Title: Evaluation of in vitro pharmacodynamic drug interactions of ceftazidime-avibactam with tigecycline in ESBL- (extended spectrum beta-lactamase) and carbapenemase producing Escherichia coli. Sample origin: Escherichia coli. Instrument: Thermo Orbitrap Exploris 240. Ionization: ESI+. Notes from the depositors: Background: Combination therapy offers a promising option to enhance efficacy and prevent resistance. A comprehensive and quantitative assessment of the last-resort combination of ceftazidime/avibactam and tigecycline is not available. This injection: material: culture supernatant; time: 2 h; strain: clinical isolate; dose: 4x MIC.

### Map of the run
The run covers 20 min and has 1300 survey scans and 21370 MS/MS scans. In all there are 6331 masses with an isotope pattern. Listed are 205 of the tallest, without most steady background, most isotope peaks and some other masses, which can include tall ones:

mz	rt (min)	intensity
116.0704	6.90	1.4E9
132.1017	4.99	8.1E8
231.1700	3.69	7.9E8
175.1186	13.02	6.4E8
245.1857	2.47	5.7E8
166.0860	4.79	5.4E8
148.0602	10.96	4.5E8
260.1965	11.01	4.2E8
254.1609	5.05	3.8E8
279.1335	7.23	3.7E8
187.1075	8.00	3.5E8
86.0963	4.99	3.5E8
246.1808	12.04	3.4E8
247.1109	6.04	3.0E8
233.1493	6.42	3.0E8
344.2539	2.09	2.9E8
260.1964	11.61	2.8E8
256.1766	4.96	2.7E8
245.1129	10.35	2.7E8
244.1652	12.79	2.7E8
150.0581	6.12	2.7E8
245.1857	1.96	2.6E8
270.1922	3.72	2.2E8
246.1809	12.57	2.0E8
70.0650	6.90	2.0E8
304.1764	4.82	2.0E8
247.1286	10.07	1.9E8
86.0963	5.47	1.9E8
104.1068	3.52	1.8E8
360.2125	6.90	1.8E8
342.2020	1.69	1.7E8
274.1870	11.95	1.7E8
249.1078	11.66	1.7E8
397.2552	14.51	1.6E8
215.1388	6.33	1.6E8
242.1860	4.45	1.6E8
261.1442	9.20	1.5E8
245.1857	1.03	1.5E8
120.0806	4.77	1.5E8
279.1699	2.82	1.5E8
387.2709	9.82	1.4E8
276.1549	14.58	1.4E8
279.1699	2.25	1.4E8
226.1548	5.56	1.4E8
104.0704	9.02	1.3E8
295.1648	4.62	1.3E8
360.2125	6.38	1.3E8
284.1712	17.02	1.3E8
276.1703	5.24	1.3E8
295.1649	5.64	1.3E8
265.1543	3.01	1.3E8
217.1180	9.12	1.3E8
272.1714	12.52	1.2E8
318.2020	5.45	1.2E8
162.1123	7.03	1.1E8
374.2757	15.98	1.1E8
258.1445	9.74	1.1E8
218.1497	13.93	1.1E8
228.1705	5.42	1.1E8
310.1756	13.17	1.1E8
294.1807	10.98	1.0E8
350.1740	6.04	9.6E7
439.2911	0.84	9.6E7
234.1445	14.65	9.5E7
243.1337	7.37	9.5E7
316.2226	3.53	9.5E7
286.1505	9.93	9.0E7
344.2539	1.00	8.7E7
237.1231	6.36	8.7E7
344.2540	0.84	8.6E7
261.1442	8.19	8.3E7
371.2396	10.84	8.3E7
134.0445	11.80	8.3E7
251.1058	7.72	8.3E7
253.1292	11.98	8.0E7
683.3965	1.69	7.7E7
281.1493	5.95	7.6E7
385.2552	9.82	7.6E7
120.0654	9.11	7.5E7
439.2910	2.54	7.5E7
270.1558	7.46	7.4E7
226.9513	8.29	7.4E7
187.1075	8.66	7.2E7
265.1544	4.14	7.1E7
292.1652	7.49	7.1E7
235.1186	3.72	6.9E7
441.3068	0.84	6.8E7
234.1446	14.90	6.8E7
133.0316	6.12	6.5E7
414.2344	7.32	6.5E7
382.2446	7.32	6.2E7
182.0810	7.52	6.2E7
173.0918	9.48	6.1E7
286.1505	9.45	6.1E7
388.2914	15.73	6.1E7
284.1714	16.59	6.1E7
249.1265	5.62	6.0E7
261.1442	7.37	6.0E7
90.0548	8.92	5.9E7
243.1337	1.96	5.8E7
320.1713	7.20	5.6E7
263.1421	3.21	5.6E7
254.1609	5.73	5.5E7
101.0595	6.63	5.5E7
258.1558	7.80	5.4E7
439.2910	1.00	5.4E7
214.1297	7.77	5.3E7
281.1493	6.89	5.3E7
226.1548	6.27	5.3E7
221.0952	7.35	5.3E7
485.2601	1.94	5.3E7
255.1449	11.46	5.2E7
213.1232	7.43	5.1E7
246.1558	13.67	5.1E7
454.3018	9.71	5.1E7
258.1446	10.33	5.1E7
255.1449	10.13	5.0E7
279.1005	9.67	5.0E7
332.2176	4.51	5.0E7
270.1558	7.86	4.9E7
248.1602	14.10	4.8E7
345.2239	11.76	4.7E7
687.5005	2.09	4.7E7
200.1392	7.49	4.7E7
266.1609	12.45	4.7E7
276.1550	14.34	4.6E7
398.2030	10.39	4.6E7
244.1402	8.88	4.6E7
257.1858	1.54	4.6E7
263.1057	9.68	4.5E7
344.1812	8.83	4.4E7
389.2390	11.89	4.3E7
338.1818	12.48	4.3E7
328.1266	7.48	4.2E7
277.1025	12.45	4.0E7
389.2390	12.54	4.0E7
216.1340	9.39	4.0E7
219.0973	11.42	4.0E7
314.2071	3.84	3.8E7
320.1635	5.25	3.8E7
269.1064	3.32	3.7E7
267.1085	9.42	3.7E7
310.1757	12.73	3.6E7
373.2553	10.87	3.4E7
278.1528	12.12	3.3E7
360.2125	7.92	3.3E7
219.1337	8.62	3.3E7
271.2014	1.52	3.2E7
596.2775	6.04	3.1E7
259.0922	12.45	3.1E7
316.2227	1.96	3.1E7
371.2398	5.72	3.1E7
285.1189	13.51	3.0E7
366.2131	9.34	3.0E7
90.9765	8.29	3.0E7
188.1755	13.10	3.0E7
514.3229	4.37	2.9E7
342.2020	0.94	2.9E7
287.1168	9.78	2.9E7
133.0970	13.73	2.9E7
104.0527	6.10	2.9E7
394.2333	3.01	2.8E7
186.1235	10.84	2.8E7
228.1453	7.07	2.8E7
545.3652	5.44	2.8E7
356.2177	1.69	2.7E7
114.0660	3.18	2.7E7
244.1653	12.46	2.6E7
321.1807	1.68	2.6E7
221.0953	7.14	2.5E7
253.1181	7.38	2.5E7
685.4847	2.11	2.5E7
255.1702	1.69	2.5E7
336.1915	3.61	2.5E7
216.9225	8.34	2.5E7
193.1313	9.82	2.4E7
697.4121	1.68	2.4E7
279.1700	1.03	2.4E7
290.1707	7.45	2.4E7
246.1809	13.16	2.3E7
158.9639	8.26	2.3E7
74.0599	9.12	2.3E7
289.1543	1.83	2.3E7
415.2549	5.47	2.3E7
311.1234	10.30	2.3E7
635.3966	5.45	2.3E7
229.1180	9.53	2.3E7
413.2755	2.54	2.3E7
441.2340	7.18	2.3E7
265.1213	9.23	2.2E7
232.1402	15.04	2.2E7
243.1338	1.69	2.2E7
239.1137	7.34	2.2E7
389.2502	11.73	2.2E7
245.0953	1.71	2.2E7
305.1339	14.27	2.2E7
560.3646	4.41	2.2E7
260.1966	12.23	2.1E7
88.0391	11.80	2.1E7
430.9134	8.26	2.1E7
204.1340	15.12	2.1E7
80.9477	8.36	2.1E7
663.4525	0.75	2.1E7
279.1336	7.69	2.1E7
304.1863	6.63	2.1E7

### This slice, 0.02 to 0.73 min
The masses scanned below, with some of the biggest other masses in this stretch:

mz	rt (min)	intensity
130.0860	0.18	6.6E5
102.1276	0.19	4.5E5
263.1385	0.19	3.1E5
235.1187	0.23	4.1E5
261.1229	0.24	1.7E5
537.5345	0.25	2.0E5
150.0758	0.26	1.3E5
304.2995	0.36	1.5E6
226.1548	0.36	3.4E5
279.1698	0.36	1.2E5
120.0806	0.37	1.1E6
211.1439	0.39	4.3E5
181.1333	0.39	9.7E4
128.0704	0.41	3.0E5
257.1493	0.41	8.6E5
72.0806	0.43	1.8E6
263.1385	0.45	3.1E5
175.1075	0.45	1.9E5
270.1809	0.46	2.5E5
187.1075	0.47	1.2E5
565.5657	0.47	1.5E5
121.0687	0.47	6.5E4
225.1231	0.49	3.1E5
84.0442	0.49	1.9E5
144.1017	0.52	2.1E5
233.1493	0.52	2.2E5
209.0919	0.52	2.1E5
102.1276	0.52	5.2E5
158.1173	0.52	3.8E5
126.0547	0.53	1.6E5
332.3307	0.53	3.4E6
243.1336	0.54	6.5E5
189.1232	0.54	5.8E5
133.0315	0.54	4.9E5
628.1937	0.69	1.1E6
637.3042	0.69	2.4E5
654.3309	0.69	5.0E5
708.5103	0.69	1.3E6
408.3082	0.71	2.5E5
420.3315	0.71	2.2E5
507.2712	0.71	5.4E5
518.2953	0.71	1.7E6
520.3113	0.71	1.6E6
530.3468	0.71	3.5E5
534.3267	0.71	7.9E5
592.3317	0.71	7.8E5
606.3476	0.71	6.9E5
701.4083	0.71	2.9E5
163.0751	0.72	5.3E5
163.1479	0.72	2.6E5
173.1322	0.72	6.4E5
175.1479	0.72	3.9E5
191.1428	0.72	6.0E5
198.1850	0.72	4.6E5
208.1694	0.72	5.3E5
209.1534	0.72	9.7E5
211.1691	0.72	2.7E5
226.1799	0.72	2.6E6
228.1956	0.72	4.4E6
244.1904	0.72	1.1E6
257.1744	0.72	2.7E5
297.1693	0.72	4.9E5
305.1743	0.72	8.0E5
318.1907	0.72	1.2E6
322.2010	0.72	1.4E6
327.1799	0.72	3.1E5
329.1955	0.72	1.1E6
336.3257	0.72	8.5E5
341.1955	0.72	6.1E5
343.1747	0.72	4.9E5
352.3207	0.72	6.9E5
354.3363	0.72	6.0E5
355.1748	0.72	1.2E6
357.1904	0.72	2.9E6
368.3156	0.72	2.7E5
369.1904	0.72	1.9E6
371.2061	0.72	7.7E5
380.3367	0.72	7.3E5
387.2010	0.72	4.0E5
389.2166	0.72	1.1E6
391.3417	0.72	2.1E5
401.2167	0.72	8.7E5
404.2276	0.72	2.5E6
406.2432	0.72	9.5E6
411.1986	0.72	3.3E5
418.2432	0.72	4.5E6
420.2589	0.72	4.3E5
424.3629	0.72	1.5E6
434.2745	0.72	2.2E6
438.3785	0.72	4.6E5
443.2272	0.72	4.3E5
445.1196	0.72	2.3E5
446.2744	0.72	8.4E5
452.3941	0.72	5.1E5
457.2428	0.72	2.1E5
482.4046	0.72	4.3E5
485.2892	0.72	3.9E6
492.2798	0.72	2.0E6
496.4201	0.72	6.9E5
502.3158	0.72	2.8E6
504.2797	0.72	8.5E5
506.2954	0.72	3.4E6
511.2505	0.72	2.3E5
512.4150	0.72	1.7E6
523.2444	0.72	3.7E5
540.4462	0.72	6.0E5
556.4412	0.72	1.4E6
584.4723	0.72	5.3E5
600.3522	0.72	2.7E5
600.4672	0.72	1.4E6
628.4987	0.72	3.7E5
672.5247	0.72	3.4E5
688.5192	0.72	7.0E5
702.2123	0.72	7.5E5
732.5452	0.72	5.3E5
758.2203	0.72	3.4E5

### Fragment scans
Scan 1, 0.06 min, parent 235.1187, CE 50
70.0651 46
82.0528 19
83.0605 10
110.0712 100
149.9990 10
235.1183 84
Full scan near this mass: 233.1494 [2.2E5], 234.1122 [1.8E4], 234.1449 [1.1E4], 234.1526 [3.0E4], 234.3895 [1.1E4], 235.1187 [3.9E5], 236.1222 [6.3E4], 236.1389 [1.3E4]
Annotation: [M+H]+ of C11H14N4O2, probably Cyclo(his-pro), O=C1C(Cc2cnc[nH]2)N=C(O)C2CCCN12. Class: Carboxylic acids and derivatives.
Assigned peaks: 70.0651 C4H8N+ pyrrolinium (proline/pyrrolidine immonium); 83.0605 C4H7N2+ (piece *Cc1cnc[nH]1); 110.0712 C5H8N3+ histidine immonium; 235.1183 C11H15N4O2+ (precursor)
Possible structures for C11H14N4O2 [M+H]+ (probability): 0.85 Cyclo(his-pro), O=C1C(Cc2cnc[nH]2)N=C(O)C2CCCN12; 0.15 not listed

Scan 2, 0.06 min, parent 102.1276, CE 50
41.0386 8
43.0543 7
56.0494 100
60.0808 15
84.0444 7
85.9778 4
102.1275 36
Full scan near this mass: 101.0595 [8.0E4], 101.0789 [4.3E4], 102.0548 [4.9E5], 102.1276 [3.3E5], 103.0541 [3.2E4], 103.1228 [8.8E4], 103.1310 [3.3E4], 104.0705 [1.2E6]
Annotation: C6H16N+; most likely C6H15N as [M+H]+. No structure assigned. The spectrum may be mixed.

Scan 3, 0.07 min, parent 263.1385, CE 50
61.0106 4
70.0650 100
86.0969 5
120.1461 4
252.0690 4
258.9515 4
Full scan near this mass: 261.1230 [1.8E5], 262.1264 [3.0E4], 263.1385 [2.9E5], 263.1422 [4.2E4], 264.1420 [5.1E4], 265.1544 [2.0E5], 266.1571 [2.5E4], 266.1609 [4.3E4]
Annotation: C14H19N2O3+; most likely C14H18N2O3 as [M+H]+. No structure assigned. This scan alone may not settle the call.
Assigned peaks: 70.0650 C4H8N+; 86.0969 C5H12N+
Possible structures for C14H18N2O3 [M+H]+ (probability): 0.10 Prolylyphenylalanine, O=C(O)C(Cc1ccccc1)NC(=O)C1CCCN1; 0.90 not listed

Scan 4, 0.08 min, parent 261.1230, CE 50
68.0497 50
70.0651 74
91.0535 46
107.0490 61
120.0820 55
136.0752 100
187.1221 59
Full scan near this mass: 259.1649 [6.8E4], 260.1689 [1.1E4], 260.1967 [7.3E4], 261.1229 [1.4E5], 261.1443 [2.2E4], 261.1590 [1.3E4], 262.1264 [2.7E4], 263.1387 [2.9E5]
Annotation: [M+H]+ of C14H16N2O3; probably cyclo(tyrosyl-prolyl), O=C1NC(Cc2ccc(O)cc2)C(=O)N2CCCC12 or a near isomer. Class: Carboxylic acids and derivatives.
Assigned peaks: 68.0497 C4H6N+; 70.0651 C4H8N+; 91.0535 C7H7+; 107.0490 C7H7O+; 136.0752 C8H10NO+; 187.1221 C12H15N2+
Possible structures for C14H16N2O3 [M+H]+ (probability): 0.44 cyclo(tyrosyl-prolyl), O=C1NC(Cc2ccc(O)cc2)C(=O)N2CCCC12; 0.56 not listed

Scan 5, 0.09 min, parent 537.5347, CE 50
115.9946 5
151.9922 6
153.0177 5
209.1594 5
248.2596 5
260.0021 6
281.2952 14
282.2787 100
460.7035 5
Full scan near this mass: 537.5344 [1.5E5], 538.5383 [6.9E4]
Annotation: Tentative composition C34H69N2O2+.
Assigned peaks: 281.2952 C18H37N2+; 282.2787 C18H36NO+
Possible structures for C34H68N2O2 [M+H]+ (probability): 0.46 N-[2-(hexadecanoylamino)ethyl]hexadecanamide, CCCCCCCCCCCCCCCC(=O)NCCNC(=O)CCCCCCCCCCCCCCC; 0.05 2-hexyl-N-[2-(2-hexyldecanoylamino)ethyl]decanamide, CCCCCCCCC(CCCCCC)C(=O)NCCNC(=O)C(CCCCCC)CCCCCCCC; 0.49 not listed

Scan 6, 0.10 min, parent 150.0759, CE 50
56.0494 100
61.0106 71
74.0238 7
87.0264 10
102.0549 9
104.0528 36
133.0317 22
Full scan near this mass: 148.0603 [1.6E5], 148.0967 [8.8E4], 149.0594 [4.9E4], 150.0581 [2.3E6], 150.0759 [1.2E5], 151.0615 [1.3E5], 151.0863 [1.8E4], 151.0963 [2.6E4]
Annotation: C5H12NO4+; most likely C5H11NO4 as [M+H]+. No structure assigned. Some main peaks are unassigned, so the spectrum may be mixed. The spectrum may be mixed.

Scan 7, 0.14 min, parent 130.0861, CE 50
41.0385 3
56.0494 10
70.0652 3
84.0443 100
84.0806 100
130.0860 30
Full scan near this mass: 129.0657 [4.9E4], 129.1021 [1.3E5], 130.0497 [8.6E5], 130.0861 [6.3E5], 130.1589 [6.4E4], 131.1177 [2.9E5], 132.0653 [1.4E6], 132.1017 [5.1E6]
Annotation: [M+H]+ of C6H11NO2; best candidate, uncertain: Pipecolic acid, O=C(O)C1CCCCN1. Class: Carboxylic acids and derivatives. The spectrum may be mixed.
Assigned peaks: 56.0494 C3H6N+; 84.0443 C4H6NO+; 84.0806 C5H10N+; 130.0860 C6H12NO2+ (precursor)
Possible structures for C6H11NO2 [M+H]+ (probability): 0.70 Pipecolic acid, O=C(O)C1CCCCN1; 0.30 not listed

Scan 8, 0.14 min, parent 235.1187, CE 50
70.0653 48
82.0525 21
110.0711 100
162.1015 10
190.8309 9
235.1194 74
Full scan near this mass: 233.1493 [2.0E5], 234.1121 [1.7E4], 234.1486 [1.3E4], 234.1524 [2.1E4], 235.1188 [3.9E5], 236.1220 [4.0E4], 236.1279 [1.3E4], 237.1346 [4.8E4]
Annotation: [M+H]+ of C11H14N4O2, probably Cyclo(his-pro), O=C1C(Cc2cnc[nH]2)N=C(O)C2CCCN12.
Assigned peaks: 70.0653 C4H8N+ pyrrolinium (proline/pyrrolidine immonium); 110.0711 C5H8N3+ histidine immonium; 162.1015 C9H12N3+; 235.1194 C11H15N4O2+ (precursor)
Possible structures for C11H14N4O2 [M+H]+ (probability): 0.85 Cyclo(his-pro), O=C1C(Cc2cnc[nH]2)N=C(O)C2CCCN12; 0.15 not listed

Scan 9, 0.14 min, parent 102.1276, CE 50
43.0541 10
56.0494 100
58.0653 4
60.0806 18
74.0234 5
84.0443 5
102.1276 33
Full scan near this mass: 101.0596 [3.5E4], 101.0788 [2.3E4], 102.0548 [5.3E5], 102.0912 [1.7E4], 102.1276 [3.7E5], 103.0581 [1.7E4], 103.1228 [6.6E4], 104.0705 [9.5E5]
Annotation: C6H16N+; most likely C6H15N as [M+H]+. No structure assigned. The spectrum may be mixed.

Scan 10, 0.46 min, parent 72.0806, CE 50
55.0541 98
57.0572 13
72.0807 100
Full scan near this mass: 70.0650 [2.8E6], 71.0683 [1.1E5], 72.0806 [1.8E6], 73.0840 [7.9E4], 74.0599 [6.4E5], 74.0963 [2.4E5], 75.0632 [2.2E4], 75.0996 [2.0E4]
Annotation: Ion formula C4H10N+; adduct and structure open. May be an in-source fragment.
Assigned peaks: 55.0541 C4H7+; 72.0807 C4H10N+ (precursor)

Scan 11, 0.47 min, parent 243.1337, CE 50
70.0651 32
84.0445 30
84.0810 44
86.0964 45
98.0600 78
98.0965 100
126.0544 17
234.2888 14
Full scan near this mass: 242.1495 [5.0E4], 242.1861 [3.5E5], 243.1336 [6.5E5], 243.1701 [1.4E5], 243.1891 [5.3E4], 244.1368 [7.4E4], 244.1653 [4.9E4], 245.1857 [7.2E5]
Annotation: Ion formula C11H19N2O4+; adduct and structure open.
Assigned peaks: 70.0651 C4H8N+; 84.0445 C4H6NO+; 84.0810 C5H10N+; 86.0964 C5H12N+; 98.0600 C5H8NO+; 98.0965 C6H12N+; 126.0544 C6H8NO2+

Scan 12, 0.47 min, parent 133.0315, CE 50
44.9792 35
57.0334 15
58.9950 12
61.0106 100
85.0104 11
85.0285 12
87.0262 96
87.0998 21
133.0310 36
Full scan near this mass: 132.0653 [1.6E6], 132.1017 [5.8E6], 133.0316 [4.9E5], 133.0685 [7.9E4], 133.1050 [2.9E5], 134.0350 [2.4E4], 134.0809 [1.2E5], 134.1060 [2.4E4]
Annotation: Ion formula C5H9O2S+; adduct and structure open.
Assigned peaks: 44.9792 CHS+; 57.0334 C3H5O+; 58.9950 C2H3S+; 61.0106 C2H5S+; 85.0104 C4H5S+; 85.0285 C4H5O2+; 87.0262 C4H7S+; 133.0310 C5H9O2S+ (precursor)

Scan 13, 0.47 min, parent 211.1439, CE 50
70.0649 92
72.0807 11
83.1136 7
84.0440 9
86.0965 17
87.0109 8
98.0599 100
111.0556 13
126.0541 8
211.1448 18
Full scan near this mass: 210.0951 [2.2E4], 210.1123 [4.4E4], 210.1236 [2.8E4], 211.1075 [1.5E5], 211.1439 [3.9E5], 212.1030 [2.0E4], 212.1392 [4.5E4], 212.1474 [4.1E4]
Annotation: Ion formula C11H19N2O2+; adduct and structure open. Class: Carboxylic acids and derivatives.
Assigned peaks: 70.0649 C4H8N+; 72.0807 C4H10N+; 84.0440 C4H6NO+; 86.0965 C5H12N+; 98.0599 C5H8NO+; 111.0556 C5H7N2O+; 126.0541 C6H8NO2+; 211.1448 C11H19N2O2+ (precursor)

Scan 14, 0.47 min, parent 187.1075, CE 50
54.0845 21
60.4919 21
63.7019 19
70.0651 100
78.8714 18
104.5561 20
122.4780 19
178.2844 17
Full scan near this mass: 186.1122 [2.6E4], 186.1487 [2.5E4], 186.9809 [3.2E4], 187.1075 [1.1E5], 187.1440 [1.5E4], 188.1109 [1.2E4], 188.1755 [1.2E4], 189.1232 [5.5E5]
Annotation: C8H15N2O3+; most likely C8H14N2O3 as [M+H]+. No structure assigned. Some main peaks are unassigned, so the spectrum may be mixed.

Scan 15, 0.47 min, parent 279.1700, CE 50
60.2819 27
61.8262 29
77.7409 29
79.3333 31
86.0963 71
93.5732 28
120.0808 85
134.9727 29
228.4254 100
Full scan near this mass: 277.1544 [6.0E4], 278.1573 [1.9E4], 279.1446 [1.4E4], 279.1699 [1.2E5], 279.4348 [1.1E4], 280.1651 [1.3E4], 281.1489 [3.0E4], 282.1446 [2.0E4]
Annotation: C15H23N2O3+; most likely C15H22N2O3 as [M+H]+. No structure assigned. Some main peaks are unassigned, so the spectrum may be mixed.

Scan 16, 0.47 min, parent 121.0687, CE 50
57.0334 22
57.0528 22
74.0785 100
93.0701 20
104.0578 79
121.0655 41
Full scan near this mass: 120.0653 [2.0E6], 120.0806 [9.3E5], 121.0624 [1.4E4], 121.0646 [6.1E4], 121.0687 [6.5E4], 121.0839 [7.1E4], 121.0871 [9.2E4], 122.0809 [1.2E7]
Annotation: Ion formula C4H10NO3+; adduct and structure open. The selected precursor is its M+1 isotope peak. The spectrum may be mixed.

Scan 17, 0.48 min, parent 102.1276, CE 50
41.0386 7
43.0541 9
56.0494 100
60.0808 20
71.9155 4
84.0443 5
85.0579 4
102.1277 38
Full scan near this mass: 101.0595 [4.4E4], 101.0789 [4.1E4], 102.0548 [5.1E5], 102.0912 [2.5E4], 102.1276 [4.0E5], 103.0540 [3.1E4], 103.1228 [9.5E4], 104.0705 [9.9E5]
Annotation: C6H16N+; most likely C6H15N as [M+H]+. No structure assigned. The spectrum may be mixed.

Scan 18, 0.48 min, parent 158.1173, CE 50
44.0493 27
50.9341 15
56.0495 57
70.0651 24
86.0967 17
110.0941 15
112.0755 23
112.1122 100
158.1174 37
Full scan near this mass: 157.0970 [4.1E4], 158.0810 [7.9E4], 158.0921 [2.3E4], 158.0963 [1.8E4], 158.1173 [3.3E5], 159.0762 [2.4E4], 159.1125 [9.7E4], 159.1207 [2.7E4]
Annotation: C8H16NO2+; most likely C8H15NO2 as [M+H]+. No structure assigned. Class: Carboxylic acids and derivatives.
Assigned peaks: 44.0493 C2H6N+; 56.0495 C3H6N+; 70.0651 C4H8N+; 86.0967 C5H12N+; 112.0755 C6H10NO+; 112.1122 C7H14N+; 158.1174 C8H16NO2+ (precursor)
Possible structures for C8H15NO2 [M+H]+ (probability): 0.15 2-(ethenylamino)-4-methylpentanoic acid, C=CNC(CC(C)C)C(=O)O; 0.09 2-methyl-4-(2-methylpropyl)-1,3-oxazolidin-5-one, CC(C)CC1NC(C)OC1=O; 0.06 2-(pentylideneamino)propanoic acid, CCCCC=NC(C)C(=O)O; 0.05 C=CNC(C(=O)O)C(C)CC (in silico); 0.65 not listed

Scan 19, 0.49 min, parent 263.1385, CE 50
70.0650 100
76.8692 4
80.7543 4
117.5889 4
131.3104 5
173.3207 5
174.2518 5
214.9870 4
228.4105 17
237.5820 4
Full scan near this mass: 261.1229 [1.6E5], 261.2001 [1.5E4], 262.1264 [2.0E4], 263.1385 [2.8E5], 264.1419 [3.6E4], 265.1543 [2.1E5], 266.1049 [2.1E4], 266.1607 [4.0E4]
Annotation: C14H19N2O3+; most likely C14H18N2O3 as [M+H]+. No structure assigned. This scan alone may not settle the call.
Assigned peaks: 70.0650 C4H8N+
Possible structures for C14H18N2O3 [M+H]+ (probability): 0.29 Prolylyphenylalanine, O=C(O)C(Cc1ccccc1)NC(=O)C1CCCN1; 0.71 not listed

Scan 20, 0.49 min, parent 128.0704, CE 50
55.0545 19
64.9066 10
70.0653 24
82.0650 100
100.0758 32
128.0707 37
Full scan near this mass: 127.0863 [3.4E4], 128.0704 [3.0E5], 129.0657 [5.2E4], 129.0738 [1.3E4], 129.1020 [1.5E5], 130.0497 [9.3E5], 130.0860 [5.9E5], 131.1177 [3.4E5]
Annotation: C6H10NO2+; most likely C6H9NO2 as [M+H]+. No structure assigned. Class: Carboxylic acids and derivatives.
Assigned peaks: 55.0545 C4H7+; 70.0653 C4H8N+; 82.0650 C5H8N+; 100.0758 C5H10NO+; 128.0707 C6H10NO2+ (precursor)

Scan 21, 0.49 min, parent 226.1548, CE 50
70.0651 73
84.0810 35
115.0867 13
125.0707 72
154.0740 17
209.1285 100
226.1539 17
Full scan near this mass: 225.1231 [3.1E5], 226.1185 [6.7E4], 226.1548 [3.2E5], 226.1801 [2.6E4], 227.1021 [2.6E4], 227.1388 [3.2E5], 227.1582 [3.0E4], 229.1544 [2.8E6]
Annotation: C11H20N3O2+; most likely C11H19N3O2 as [M+H]+. No structure assigned. Class: Carboxylic acids and derivatives.
Assigned peaks: 70.0651 C4H8N+; 84.0810 C5H10N+; 115.0867 C5H11N2O+; 125.0707 C6H9N2O+; 154.0740 C7H10N2O2+•; 209.1285 C11H17N2O2+; 226.1539 C11H20N3O2+ (precursor)

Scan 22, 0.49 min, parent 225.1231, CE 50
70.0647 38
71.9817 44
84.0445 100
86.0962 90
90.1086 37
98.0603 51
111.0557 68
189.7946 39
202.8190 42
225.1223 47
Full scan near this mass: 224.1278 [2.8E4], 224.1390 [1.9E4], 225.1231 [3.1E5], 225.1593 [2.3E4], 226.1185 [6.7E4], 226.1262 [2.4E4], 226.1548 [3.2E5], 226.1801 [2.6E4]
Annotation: Ion formula C11H17N2O3+; adduct and structure open.
Assigned peaks: 70.0647 C4H8N+; 84.0445 C4H6NO+; 86.0962 C5H12N+; 98.0603 C5H8NO+; 111.0557 C5H7N2O+; 225.1223 C11H17N2O3+ (precursor)
Possible structures (probability): 0.04 CC(C)CC1NC(=O)C2CC(=O)CN2C1=O as [M+H]+ (in silico); 0.03 CC(C)CC1NC(=O)C(CCC(=O)O)NC1=O as [M+H-H2O]+; 0.03 Pyroglutamylleucine, CC(C)CC(NC(=O)C1CCC(=O)N1)C(=O)O as [M+H-H2O]+; 0.90 not listed

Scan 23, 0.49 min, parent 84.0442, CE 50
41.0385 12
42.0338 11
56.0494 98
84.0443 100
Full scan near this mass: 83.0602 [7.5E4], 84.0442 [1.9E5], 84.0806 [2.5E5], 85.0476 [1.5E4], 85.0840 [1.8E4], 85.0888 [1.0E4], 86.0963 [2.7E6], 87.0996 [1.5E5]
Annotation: Ion formula C4H6NO+; adduct and structure open.
Assigned peaks: 41.0385 C3H5+; 42.0338 C2H4N+; 56.0494 C3H6N+; 84.0443 C4H6NO+ (precursor)

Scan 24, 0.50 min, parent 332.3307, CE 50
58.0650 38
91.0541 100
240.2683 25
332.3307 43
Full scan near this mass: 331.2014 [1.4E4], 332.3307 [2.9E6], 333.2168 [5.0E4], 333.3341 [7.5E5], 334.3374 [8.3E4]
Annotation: Benzyl-dimethyl-tetradecylammonium, CCCCCCCCCCCCCC[N+](C)(C)Cc1ccccc1 or a close isomer (C23H42N, [M]+). Class: Benzene and substituted derivatives.
Assigned peaks: 58.0650 C3H8N+; 91.0541 C7H7+; 240.2683 C16H34N+; 332.3307 C23H42N+ (precursor)

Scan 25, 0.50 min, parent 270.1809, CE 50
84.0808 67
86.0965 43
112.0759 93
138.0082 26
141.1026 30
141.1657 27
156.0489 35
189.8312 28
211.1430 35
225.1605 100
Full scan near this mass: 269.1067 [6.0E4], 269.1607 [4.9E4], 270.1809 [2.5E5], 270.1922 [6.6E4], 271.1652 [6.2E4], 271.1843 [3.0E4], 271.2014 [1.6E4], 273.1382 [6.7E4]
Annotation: Ion formula C13H24N3O3+; adduct and structure open. Class: Carboxylic acids and derivatives.
Assigned peaks: 84.0808 C5H10N+; 86.0965 C5H12N+; 112.0759 C6H10NO+; 141.1026 C7H13N2O+; 211.1430 C11H19N2O2+; 225.1605 C12H21N2O2+

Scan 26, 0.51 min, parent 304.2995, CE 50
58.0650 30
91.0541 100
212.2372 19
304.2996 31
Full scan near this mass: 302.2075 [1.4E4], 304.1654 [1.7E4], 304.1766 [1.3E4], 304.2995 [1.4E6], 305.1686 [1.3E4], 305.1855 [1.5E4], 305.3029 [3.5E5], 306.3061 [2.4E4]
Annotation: Ion formula C21H38N+; adduct and structure open. Class: Benzene and substituted derivatives.
Assigned peaks: 58.0650 C3H8N+; 91.0541 C7H7+; 212.2372 C14H30N+; 304.2996 C21H38N+ (precursor)

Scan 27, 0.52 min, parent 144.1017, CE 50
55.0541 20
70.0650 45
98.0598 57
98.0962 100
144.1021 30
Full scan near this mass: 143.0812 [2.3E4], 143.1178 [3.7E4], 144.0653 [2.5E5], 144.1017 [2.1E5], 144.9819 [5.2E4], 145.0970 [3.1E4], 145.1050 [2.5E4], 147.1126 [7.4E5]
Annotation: Ion formula C7H14NO2+; adduct and structure open. Class: Carboxylic acids and derivatives.
Assigned peaks: 55.0541 C4H7+; 70.0650 C4H8N+; 98.0598 C5H8NO+; 98.0962 C6H12N+; 144.1021 C7H14NO2+ (precursor)

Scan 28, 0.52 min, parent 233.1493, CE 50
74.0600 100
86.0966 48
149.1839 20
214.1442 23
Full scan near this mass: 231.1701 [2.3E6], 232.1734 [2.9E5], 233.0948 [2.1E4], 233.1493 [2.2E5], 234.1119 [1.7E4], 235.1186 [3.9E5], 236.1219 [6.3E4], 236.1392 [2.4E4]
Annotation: C10H21N2O4+; most likely C10H20N2O4 as [M+H]+. No structure assigned. Class: Carboxylic acids and derivatives.
Assigned peaks: 74.0600 C3H8NO+; 86.0966 C5H12N+
Possible structures for C10H20N2O4 [M+H]+ (probability): 0.10 Thr-Ile, CCC(C)C(NC(=O)C(N)C(C)O)C(=O)O; 0.90 not listed

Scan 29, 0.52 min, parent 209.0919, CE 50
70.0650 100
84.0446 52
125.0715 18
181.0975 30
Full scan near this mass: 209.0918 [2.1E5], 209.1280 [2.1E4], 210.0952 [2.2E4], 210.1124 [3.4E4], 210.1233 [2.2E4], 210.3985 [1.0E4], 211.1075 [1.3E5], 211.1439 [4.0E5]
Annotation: Ion formula C10H13N2O3+; adduct and structure open.
Assigned peaks: 70.0650 C4H8N+; 84.0446 C4H6NO+; 125.0715 C6H9N2O+; 181.0975 C9H13N2O2+
Possible structures (probability): 0.21 1,7-diazatricyclo[7.3.0.03,7]dodecane-2,6,8-trione, O=C1C2CCC(=O)N2C(=O)C2CCCN12 as [M+H]+; 0.10 Cyclo(Pro-Glu), O=C(O)CCC1NC(=O)C2CCCN2C1=O as [M+H-H2O]+; 0.06 PyroGlu-Pro, O=C1CCC(C(=O)N2CCCC2C(=O)O)N1 as [M+H-H2O]+; 0.63 not listed

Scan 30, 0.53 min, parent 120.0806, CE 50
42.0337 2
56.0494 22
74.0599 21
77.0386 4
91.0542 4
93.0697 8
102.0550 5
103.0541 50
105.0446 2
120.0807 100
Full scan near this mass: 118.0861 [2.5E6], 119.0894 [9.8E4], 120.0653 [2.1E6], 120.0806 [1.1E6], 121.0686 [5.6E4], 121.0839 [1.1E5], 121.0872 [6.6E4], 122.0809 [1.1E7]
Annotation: Ion formula C8H10N+; adduct and structure open. May be an in-source fragment.
Assigned peaks: 42.0337 C2H4N+; 56.0494 C3H6N+; 77.0386 C6H5+; 91.0542 C7H7+; 93.0697 C7H9+; 103.0541 C8H7+; 120.0807 C8H10N+ (precursor)

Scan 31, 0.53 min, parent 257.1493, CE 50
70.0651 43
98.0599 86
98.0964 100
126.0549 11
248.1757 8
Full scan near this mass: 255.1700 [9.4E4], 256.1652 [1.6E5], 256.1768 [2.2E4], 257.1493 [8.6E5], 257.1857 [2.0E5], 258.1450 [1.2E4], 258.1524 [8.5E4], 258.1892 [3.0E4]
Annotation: C12H21N2O4+; most likely C12H20N2O4 as [M+H]+. No structure assigned. Class: Carboxylic acids and derivatives.
Assigned peaks: 70.0651 C4H8N+; 98.0599 C5H8NO+; 98.0964 C6H12N+; 126.0549 C6H8NO2+

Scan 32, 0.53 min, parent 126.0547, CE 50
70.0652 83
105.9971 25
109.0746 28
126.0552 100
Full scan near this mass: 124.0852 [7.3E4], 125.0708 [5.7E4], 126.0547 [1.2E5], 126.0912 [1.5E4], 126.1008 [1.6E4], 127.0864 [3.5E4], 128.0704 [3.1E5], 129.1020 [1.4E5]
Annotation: Ion formula C6H8NO2+; adduct and structure open.
Assigned peaks: 70.0652 C4H8N+; 126.0552 C6H8NO2+ (precursor)

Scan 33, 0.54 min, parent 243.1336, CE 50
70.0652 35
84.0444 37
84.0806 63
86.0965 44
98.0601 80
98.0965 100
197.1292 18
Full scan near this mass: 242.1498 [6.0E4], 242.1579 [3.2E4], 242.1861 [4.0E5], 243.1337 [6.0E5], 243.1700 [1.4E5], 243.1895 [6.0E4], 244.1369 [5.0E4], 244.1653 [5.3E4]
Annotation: Ion formula C11H19N2O4+; adduct and structure open.
Assigned peaks: 70.0652 C4H8N+; 84.0444 C4H6NO+; 84.0806 C5H10N+; 86.0965 C5H12N+; 98.0601 C5H8NO+; 98.0965 C6H12N+; 197.1292 C10H17N2O2+

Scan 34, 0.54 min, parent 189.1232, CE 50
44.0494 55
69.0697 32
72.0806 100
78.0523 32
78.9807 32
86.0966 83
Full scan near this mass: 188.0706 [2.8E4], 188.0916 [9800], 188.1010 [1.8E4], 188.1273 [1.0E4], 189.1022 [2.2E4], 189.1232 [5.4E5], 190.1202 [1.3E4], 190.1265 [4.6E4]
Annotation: Ion formula C8H17N2O3+; adduct and structure open.
Assigned peaks: 44.0494 C2H6N+; 69.0697 C5H9+; 72.0806 C4H10N+; 86.0966 C5H12N+

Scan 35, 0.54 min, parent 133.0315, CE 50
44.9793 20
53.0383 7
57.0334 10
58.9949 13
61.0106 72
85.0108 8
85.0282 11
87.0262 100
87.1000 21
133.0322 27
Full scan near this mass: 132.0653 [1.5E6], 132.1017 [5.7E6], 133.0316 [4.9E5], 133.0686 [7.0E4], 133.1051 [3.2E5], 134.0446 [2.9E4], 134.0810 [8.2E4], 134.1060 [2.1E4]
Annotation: Ion formula C5H9O2S+; adduct and structure open.
Assigned peaks: 44.9793 CHS+; 53.0383 C4H5+; 57.0334 C3H5O+; 58.9949 C2H3S+; 61.0106 C2H5S+; 85.0108 C4H5S+; 85.0282 C4H5O2+; 87.0262 C4H7S+; 133.0322 C5H9O2S+ (precursor)

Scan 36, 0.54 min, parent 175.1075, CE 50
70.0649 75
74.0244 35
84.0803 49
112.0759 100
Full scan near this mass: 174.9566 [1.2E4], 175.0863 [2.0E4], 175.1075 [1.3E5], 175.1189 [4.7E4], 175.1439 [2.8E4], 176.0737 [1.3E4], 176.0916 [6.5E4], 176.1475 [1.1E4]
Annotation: C7H15N2O3+; most likely C7H14N2O3 as [M+H]+. No structure assigned. Class: Carboxylic acids and derivatives.
Assigned peaks: 70.0649 C4H8N+; 74.0244 C2H4NO2+; 84.0803 C5H10N+; 112.0759 C6H10NO+
Possible structures for C7H14N2O3 [M+H]+ (probability): 0.07 2,6-diamino-7-hydroxyhept-4-enoic acid, NC(C=CCC(N)C(=O)O)CO; 0.04 N-epsilon-Formyl-L-lysine, NC(CCCCNC=O)C(=O)O; 0.89 not listed

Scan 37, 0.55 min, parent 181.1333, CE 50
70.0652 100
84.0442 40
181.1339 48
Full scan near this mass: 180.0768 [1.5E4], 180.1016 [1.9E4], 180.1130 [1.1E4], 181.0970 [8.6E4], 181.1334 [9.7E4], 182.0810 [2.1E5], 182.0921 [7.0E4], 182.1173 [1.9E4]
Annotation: Ion formula C10H17N2O+; adduct and structure open.
Assigned peaks: 70.0652 C4H8N+; 84.0442 C4H6NO+; 181.1339 C10H17N2O+ (precursor)

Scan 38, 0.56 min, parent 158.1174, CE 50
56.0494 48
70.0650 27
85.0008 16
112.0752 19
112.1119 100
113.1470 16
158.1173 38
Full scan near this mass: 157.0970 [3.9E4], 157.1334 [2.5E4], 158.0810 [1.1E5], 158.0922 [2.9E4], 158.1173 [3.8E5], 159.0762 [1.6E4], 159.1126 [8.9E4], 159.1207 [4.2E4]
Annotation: C8H16NO2+; most likely C8H15NO2 as [M+H]+. No structure assigned. Class: Carboxylic acids and derivatives.
Assigned peaks: 56.0494 C3H6N+; 70.0650 C4H8N+; 112.0752 C6H10NO+; 112.1119 C7H14N+; 158.1173 C8H16NO2+ (precursor)

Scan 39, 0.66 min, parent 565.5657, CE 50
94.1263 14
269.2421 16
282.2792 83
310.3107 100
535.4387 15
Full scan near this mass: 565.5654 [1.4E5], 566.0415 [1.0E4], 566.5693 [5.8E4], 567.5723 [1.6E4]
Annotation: Ion formula C36H73N2O2+; adduct and structure open.
Assigned peaks: 282.2792 C18H36NO+; 310.3107 C20H40NO+
Possible structures for C36H72N2O2 [M+H]+ (probability): 0.37 N-[2-(hexadecanoylamino)ethyl]octadecanamide, CCCCCCCCCCCCCCCCCC(=O)NCCNC(=O)CCCCCCCCCCCCCCC; 0.04 N-[4-(hexadecanoylamino)butyl]hexadecanamide, CCCCCCCCCCCCCCCC(=O)NCCCCNC(=O)CCCCCCCCCCCCCCC; 0.59 not listed

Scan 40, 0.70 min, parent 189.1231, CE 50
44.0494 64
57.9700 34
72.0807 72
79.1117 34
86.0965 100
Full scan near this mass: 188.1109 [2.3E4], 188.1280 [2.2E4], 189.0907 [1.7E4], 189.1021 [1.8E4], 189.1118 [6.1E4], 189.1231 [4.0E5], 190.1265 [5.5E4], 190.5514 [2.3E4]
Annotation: C8H17N2O3+; most likely C8H16N2O3 as [M+H]+. No structure assigned. Class: Carboxylic acids and derivatives.
Assigned peaks: 44.0494 C2H6N+; 72.0807 C4H10N+; 86.0965 C5H12N+

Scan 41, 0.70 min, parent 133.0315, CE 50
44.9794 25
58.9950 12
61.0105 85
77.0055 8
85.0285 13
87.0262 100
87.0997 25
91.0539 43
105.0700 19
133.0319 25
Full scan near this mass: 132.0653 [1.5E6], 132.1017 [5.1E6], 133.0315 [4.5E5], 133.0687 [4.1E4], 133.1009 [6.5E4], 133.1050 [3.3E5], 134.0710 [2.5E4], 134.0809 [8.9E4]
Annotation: C5H9O2S+; most likely C5H8O2S as [M+H]+. No structure assigned. The spectrum may be mixed.
Assigned peaks: 44.9794 CHS+; 58.9950 C2H3S+; 61.0105 C2H5S+; 77.0055 C2H5OS+; 85.0285 C4H5O2+; 87.0262 C4H7S+; 133.0319 C5H9O2S+ (precursor)
Possible structures for C5H8O2S [M+H]+ (probability): 0.18 3-methylsulfanyloxolan-2-one, CSC1CCOC1=O; 0.82 not listed

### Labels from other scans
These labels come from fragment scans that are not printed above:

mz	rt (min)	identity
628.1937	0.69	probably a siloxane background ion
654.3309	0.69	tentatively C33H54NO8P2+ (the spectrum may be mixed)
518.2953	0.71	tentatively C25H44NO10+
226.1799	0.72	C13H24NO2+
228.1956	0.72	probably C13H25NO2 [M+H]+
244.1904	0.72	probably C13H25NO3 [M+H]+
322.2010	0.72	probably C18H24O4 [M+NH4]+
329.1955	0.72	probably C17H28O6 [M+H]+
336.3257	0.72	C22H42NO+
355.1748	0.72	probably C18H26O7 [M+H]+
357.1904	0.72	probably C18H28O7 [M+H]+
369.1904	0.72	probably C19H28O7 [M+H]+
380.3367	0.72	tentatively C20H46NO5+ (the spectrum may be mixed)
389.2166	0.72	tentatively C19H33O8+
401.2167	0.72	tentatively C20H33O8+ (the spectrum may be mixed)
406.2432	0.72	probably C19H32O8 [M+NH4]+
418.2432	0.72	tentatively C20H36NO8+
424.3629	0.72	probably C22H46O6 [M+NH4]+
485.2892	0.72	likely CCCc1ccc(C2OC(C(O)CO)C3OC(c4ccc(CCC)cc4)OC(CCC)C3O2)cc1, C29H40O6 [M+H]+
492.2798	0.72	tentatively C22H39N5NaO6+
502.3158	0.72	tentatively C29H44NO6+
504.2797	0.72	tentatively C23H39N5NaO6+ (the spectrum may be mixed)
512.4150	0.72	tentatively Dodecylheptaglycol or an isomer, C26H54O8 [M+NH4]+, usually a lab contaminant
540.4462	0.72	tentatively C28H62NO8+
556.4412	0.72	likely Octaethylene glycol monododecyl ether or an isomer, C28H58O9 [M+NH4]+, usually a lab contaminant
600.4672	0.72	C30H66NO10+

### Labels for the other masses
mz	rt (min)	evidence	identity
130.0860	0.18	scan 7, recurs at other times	tentatively Pipecolic acid, C6H11NO2 [M+H]+ (the spectrum may be mixed) (perhaps background, or a peak's tail)
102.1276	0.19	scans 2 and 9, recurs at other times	probably C6H15N [M+H]+ (the spectrum may be mixed) (perhaps background, or a peak's tail)
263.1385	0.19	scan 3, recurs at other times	probably C14H18N2O3 [M+H]+ (perhaps background, or a peak's tail)
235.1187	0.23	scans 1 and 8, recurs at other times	likely Cyclo(his-pro), C11H14N4O2 [M+H]+ (perhaps background, or a peak's tail)
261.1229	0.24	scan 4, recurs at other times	likely cyclo(tyrosyl-prolyl) or an isomer, C14H16N2O3 [M+H]+ (perhaps background, or a peak's tail)
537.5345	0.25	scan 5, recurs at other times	tentatively C34H69N2O2+ (perhaps background, or a peak's tail)
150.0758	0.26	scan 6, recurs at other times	probably C5H11NO4 [M+H]+ (the spectrum may be mixed) (perhaps background, or a peak's tail)
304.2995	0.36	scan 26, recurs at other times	C21H38N+ (perhaps background, or a peak's tail)
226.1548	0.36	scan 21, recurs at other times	probably C11H19N3O2 [M+H]+ (perhaps background, or a peak's tail)
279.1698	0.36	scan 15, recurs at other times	probably C15H22N2O3 [M+H]+ (the spectrum may be mixed) (perhaps background, or a peak's tail)
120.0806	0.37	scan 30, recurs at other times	C8H10N+ (perhaps background, or a peak's tail)
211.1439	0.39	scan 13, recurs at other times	C11H19N2O2+ (perhaps background, or a peak's tail)
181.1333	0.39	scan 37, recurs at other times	C10H17N2O+ (perhaps background, or a peak's tail)
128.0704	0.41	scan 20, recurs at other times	probably C6H9NO2 [M+H]+ (perhaps background, or a peak's tail)
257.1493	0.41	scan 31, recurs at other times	probably C12H20N2O4 [M+H]+ (perhaps background, or a peak's tail)
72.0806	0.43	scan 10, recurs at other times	C4H10N+ (perhaps background, or a peak's tail)
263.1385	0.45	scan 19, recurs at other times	probably C14H18N2O3 [M+H]+ (perhaps background, or a peak's tail)
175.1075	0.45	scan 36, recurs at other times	probably C7H14N2O3 [M+H]+ (perhaps background, or a peak's tail)
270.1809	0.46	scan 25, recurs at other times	C13H24N3O3+ (perhaps background, or a peak's tail)
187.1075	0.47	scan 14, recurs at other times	probably C8H14N2O3 [M+H]+ (the spectrum may be mixed) (perhaps background, or a peak's tail)
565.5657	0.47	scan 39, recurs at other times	C36H73N2O2+ (perhaps background, or a peak's tail)
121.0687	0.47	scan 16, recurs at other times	perhaps an isotope peak of C4H10NO3+ (perhaps background, or a peak's tail)
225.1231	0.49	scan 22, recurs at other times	C11H17N2O3+ (perhaps background, or a peak's tail)
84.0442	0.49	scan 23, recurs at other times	C4H6NO+ (perhaps background, or a peak's tail)
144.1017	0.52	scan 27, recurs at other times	C7H14NO2+ (perhaps background, or a peak's tail)
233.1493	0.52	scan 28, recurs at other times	probably C10H20N2O4 [M+H]+ (perhaps background, or a peak's tail)
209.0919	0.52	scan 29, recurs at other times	C10H13N2O3+ (perhaps background, or a peak's tail)
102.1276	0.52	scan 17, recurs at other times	probably C6H15N [M+H]+ (the spectrum may be mixed) (perhaps background, or a peak's tail)
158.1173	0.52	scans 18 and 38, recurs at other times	probably C8H15NO2 [M+H]+ (perhaps background, or a peak's tail)
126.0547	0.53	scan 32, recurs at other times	C6H8NO2+ (perhaps background, or a peak's tail)
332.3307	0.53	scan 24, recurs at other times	Benzyl-dimethyl-tetradecylammonium or an isomer, C23H42N [M]+, usually a lab contaminant (perhaps background, or a peak's tail)
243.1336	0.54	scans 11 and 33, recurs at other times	C11H19N2O4+ (perhaps background, or a peak's tail)
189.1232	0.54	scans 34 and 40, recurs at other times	probably C8H16N2O3 [M+H]+ (perhaps background, or a peak's tail)
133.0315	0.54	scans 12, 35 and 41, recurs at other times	probably C5H8O2S [M+H]+ (the spectrum may be mixed) (perhaps background, or a peak's tail)
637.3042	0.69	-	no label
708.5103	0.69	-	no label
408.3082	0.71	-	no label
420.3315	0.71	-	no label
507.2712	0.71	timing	probably [M+Na]+ of the molecule that gives 485.2892 (C29H40O6)
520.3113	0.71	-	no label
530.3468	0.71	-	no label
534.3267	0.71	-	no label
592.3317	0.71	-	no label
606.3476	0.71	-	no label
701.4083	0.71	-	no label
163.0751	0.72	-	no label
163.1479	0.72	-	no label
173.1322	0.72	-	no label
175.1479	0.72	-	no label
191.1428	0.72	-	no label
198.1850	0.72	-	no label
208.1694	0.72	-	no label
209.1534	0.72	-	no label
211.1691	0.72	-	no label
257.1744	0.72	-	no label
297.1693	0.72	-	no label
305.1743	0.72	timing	probably [M+H]+ of the molecule that gives 322.2010 (C18H24O4)
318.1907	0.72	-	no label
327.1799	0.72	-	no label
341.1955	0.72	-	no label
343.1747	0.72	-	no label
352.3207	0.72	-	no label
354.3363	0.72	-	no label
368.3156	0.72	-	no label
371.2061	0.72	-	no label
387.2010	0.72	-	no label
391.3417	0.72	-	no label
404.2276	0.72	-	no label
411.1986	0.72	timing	probably [M+Na]+ of the molecule that gives 406.2432 (C19H32O8)
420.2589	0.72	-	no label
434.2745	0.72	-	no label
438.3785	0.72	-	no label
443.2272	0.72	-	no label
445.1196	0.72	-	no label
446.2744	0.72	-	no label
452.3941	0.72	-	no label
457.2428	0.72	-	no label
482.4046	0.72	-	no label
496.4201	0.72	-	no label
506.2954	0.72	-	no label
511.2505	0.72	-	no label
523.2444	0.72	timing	probably [M+K]+ of the molecule that gives 485.2892 (C29H40O6)
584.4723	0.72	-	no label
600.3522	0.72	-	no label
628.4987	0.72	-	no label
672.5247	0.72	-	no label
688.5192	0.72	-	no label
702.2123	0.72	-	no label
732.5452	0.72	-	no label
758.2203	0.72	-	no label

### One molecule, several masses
- At 0.72 min, 3 masses probably come from one molecule, likely CCCc1ccc(C2OC(C(O)CO)C3OC(c4ccc(CCC)cc4)OC(CCC)C3O2)cc1 (C29H40O6): 485.2892 [M+H]+, 507.2712 [M+Na]+ and 523.2444 [M+K]+.
- At 0.72 min, 2 masses probably come from one molecule, C19H32O8: 406.2432 [M+NH4]+ and 411.1986 [M+Na]+.
- At 0.72 min, 2 masses probably come from one molecule, C18H24O4: 322.2010 [M+NH4]+ and 305.1743 [M+H]+.